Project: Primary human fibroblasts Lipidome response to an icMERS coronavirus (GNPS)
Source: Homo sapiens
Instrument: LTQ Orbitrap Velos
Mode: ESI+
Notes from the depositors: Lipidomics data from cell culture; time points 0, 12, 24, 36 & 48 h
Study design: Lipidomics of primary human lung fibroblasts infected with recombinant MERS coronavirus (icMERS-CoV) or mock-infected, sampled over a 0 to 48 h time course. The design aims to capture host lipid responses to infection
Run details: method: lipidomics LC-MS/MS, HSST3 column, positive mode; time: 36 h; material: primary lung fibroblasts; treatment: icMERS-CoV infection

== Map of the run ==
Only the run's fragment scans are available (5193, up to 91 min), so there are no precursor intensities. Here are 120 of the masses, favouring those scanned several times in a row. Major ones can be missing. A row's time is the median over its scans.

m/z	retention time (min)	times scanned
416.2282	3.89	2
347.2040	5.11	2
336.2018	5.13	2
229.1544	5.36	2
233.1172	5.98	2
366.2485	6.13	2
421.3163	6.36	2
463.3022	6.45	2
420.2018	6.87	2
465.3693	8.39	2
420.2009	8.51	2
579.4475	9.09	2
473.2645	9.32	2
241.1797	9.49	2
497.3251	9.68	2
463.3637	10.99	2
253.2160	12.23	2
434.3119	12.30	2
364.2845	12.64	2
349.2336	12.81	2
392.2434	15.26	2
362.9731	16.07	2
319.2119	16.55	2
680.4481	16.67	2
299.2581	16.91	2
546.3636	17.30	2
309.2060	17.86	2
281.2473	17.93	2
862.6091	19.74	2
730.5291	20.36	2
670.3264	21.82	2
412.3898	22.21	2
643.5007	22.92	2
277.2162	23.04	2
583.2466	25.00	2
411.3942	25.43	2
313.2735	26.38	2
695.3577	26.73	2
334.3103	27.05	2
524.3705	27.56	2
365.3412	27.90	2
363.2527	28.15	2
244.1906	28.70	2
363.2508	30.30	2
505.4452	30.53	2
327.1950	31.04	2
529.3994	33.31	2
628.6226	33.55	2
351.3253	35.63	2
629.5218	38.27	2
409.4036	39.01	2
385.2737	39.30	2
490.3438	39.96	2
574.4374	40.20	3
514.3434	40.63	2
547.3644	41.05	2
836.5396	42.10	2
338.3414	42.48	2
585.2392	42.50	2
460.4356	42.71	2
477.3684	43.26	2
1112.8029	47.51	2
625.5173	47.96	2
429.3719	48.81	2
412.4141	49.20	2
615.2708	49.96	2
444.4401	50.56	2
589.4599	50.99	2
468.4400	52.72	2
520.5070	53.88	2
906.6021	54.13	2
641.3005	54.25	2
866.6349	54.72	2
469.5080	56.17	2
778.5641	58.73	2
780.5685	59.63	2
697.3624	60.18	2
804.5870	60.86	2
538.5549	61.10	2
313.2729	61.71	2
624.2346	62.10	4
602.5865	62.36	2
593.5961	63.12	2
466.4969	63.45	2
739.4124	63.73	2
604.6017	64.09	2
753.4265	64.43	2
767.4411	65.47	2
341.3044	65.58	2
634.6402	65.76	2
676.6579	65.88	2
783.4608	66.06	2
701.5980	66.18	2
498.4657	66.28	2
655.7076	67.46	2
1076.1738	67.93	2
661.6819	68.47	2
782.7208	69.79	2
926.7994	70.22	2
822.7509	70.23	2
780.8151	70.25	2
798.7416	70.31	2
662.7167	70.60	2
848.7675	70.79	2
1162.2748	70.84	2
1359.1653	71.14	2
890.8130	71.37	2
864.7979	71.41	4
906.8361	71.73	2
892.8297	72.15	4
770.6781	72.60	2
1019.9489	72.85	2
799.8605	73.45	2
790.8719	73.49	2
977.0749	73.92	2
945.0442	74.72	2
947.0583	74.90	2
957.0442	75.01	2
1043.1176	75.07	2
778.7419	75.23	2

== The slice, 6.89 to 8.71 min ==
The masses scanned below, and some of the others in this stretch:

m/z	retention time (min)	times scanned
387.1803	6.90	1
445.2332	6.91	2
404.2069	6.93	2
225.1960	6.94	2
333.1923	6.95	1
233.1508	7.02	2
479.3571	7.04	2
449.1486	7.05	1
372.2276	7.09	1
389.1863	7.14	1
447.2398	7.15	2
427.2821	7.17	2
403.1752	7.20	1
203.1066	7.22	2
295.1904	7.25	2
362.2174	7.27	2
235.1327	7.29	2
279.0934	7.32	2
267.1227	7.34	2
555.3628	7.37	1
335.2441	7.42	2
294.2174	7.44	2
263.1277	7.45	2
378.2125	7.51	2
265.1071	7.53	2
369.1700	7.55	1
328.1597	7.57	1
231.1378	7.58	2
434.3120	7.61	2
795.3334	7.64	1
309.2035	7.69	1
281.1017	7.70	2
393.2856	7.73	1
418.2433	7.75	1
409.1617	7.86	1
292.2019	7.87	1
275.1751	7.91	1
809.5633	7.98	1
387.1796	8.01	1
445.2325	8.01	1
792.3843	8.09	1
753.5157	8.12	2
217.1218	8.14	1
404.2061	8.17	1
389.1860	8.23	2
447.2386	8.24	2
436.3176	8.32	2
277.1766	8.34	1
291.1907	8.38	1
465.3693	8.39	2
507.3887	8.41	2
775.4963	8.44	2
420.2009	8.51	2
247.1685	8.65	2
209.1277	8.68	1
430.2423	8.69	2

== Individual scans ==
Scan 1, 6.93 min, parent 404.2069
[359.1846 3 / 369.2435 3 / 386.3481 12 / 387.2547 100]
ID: Ion formula probably C22H31ClN3O2+. This scan alone may not settle the call. Much of the strong signal is not assigned to this ion.

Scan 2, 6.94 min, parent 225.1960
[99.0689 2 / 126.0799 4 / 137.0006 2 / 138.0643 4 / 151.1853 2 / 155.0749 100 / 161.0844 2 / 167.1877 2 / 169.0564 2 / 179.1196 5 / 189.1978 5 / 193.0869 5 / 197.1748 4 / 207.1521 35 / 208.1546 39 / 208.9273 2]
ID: Ion formula C13H25N2O+; adduct and structure open. This scan alone may not settle the call. Much of the strong signal is not assigned to this ion.

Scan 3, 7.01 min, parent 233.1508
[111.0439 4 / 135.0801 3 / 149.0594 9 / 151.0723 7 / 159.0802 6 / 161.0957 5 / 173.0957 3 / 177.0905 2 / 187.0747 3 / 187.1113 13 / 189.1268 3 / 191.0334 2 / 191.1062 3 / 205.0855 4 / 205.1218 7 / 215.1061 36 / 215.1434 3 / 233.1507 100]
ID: Ion formula probably C13H22NaO2+. Another ion of the same compound would help confirm this.

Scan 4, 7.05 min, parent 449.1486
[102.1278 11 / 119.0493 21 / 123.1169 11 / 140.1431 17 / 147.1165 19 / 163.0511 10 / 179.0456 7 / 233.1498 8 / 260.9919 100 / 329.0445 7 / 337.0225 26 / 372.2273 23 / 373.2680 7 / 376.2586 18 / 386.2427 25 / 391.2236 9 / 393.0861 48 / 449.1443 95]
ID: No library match. Formula: undetermined. Neutral losses: C4H8 to 393.0861. Fragments with one fitting formula: 147.1165 C11H15+, 140.1431 C9H18N+, 123.1169 C9H15+, 102.1278 C6H16N+.

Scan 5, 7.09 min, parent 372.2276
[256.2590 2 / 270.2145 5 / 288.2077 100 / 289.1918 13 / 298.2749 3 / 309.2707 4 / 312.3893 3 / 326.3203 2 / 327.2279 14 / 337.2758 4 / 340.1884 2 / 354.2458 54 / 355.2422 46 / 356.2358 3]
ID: Ion formula probably C21H30N3O3+. Estimated probability 0.59.

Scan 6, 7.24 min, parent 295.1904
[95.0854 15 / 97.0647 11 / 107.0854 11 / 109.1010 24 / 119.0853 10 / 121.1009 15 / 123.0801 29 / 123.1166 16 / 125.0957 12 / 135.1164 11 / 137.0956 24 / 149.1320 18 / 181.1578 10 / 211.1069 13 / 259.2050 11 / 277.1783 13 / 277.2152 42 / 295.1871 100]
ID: Ion formula C17H27O4+; adduct and structure open. Estimated probability 0.98.

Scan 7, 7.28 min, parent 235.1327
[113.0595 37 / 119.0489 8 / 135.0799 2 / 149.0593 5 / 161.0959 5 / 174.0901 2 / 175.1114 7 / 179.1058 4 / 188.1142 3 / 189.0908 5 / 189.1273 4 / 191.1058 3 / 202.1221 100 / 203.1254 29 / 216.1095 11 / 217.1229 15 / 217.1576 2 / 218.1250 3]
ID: Ion C14H19O3+, likely [M+H]+ of C14H18O3; structure open.

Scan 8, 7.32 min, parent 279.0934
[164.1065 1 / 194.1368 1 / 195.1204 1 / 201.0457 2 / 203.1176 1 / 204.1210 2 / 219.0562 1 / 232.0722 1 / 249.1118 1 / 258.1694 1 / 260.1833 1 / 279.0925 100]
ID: Ion formula probably C18H16OP+.

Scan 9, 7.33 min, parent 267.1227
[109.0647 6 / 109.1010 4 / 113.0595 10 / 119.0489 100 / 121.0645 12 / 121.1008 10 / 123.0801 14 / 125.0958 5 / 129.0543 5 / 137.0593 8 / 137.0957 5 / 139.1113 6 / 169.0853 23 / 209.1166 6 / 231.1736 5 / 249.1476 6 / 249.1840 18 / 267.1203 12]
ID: Ion formula probably C14H19O5+. Estimated probability 0.59.

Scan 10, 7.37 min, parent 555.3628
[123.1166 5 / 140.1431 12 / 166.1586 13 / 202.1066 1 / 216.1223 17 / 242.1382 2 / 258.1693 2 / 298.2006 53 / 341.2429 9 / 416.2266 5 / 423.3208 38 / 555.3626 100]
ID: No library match. Ranked ion formulas (unconfirmed): C29H51N2O8+, score 0.23. Neutral losses: C5H8O4 to 423.3208. Fragments with one fitting formula: 166.1586 C11H20N+, 140.1431 C9H18N+, 123.1166 C9H15+.

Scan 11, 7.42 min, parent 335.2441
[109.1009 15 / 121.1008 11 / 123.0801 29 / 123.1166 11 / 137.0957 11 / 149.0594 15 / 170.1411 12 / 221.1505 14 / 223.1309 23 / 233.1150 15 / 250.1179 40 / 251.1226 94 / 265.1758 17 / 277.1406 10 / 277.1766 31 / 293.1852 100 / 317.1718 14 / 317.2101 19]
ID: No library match. Formula: undetermined. Fragments with one fitting formula: 123.1166 C9H15+, 121.1008 C9H13+, 109.1009 C8H13+.

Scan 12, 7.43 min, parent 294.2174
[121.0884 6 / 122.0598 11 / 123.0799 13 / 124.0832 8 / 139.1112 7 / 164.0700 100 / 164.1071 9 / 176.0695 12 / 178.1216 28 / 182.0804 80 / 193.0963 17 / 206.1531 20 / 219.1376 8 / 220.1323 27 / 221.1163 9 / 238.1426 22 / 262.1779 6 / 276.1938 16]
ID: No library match. Formula: undetermined.

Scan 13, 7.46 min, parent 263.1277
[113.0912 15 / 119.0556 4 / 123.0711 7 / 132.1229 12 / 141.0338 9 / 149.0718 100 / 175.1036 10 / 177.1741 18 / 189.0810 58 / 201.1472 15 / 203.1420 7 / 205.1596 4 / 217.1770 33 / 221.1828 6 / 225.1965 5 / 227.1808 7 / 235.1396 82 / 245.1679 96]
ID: Ion formula C15H19O4+; adduct and structure open. This scan alone may not settle the call. Much of the strong signal is not assigned to this ion.

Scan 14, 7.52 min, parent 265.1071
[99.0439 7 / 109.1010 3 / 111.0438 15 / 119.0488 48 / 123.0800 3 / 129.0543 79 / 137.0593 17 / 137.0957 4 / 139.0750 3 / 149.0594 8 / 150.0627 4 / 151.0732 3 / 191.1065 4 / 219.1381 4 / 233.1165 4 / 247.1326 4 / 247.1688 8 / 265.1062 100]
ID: Ion formula probably C14H17O5+. Estimated probability 0.65.
Possible structures for C14H16O5 [M+H]+ (probability):
19% Cc1ccc(C(=O)OC2COC3C(O)COC23)cc1
3% Cc1ccccc1C(=O)OC1COC2C(O)COC12 (in silico)
78% something else

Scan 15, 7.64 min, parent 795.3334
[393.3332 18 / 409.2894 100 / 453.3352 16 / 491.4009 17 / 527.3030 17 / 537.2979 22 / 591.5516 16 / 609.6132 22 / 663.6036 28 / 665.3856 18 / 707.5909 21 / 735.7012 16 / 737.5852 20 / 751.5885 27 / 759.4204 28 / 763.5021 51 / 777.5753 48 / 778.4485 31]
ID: Ion formula probably C44H52NaO12+. Another ion of the same compound would help confirm this.

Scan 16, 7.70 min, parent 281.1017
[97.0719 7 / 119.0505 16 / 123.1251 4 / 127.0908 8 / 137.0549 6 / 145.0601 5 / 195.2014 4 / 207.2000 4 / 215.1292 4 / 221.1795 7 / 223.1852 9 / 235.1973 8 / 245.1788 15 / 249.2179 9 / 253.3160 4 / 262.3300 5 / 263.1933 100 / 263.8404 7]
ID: Ion formula C14H17O6+; adduct and structure open. This scan alone may not settle the call. Much of the strong signal is not assigned to this ion.

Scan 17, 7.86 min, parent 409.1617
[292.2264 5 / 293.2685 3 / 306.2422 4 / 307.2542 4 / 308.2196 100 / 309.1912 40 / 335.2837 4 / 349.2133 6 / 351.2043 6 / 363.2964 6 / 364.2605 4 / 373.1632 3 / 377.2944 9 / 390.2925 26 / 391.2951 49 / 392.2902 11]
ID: Ion formula probably C22H26NaO6+. Another ion of the same compound would help confirm this.

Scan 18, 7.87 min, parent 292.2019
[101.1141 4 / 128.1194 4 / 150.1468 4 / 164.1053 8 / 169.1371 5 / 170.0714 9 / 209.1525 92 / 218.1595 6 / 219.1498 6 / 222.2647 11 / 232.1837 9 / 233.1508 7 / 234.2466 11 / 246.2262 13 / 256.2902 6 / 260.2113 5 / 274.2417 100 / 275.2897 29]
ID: Ion formula C16H26N3O2+; adduct and structure open. This scan alone may not settle the call.

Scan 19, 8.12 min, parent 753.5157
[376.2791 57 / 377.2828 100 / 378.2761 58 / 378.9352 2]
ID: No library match. Ranked ion formulas (unconfirmed): C42H73O11+, score 0.18.

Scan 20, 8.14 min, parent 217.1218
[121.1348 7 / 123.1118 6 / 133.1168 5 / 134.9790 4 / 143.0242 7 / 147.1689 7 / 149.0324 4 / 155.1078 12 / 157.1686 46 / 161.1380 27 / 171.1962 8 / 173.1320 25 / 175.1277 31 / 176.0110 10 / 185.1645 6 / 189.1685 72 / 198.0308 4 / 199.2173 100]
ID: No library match. Formula: undetermined. Neutral losses: CO2 to 173.1320. Fragments with one fitting formula: 173.1320 C13H17+.

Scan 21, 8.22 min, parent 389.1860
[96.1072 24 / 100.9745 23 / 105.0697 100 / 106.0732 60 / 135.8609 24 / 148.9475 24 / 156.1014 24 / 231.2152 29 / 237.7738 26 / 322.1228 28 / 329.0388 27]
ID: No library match. Ranked ion formulas (unconfirmed): C24H25N2O3+, score 0.16. Fragments with one fitting formula: 105.0697 C8H9+.

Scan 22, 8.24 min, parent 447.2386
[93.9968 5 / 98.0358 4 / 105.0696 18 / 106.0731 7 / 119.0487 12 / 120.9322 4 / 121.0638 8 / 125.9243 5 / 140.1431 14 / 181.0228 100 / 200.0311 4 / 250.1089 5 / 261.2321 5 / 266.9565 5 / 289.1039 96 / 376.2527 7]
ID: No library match. Formula: undetermined. Fragments with one fitting formula: 140.1431 C9H18N+, 105.0696 C8H9+.

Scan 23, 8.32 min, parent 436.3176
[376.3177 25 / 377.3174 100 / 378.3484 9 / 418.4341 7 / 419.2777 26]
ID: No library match. Ranked ion formulas (unconfirmed): C29H42NO2+, score 0.20.

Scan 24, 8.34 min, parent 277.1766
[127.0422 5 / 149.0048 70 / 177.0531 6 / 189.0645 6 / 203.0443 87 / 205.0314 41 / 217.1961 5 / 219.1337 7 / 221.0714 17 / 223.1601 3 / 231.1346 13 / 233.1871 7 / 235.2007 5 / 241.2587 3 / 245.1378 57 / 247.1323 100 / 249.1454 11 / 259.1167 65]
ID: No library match. Formula: undetermined. Neutral losses: C2H4 to 249.1454, C2H6O to 231.1346.

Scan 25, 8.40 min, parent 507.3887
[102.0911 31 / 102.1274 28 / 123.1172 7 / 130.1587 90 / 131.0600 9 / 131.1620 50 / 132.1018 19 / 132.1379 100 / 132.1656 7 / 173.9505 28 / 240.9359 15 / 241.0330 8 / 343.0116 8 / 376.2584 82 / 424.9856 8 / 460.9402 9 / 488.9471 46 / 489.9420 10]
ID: Ion formula probably C28H51N4O4+. This scan alone may not settle the call. Estimated probability 0.72.

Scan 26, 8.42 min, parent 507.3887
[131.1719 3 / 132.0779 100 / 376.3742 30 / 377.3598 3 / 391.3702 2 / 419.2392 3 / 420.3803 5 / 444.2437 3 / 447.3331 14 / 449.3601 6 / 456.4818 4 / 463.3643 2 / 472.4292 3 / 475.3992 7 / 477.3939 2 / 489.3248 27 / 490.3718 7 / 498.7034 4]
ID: Ion formula probably C28H51N4O4+. This scan alone may not settle the call. Estimated probability 0.75.

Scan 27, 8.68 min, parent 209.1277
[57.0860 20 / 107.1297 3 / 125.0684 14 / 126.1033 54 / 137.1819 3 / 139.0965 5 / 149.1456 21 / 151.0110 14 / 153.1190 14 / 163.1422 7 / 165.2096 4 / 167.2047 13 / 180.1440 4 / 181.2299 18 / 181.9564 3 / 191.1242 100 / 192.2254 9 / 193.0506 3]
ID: Ion formula C11H17N2O2+; adduct and structure open. This scan alone may not settle the call. Much of the strong signal is not assigned to this ion.

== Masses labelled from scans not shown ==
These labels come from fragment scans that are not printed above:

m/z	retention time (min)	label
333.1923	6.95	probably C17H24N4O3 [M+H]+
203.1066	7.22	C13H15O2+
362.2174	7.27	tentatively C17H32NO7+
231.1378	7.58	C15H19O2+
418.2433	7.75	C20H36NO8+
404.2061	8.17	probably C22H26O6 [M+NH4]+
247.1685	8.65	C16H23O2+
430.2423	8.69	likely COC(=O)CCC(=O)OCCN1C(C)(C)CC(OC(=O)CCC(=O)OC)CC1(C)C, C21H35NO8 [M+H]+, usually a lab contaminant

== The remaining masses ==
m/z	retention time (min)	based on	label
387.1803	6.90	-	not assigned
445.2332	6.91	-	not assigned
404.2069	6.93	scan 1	tentatively C22H31ClN3O2+ (the spectrum may be mixed)
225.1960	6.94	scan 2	probably C13H25N2O+ (the spectrum may be mixed)
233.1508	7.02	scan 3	tentatively C13H22NaO2+
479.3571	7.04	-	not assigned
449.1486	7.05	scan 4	not assigned
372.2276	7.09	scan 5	tentatively C21H30N3O3+
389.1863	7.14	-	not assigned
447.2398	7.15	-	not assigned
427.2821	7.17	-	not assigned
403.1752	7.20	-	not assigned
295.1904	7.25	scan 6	C17H27O4+
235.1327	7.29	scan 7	probably C14H18O3 [M+H]+
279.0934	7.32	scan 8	tentatively C18H16OP+
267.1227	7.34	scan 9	tentatively C14H19O5+
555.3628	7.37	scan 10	not assigned
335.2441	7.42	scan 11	not assigned
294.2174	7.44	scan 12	not assigned
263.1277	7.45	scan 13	probably C15H19O4+ (the spectrum may be mixed)
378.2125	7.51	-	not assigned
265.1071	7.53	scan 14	tentatively C14H17O5+
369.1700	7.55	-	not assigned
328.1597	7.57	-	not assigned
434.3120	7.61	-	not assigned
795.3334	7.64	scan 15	tentatively C44H52NaO12+
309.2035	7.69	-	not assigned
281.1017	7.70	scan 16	probably C14H17O6+ (the spectrum may be mixed)
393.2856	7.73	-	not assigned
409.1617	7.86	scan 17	tentatively C22H26NaO6+
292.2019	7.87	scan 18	probably C16H26N3O2+
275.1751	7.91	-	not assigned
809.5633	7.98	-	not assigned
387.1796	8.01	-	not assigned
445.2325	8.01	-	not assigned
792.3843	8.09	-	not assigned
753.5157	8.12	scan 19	not assigned
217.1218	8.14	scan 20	not assigned
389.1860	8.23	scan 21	not assigned
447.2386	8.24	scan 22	not assigned
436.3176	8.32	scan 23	not assigned
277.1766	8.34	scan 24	not assigned
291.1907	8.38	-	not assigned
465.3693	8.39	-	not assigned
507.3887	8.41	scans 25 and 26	tentatively C28H51N4O4+
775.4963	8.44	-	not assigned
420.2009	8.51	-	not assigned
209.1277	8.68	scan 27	probably C11H17N2O2+ (the spectrum may be mixed)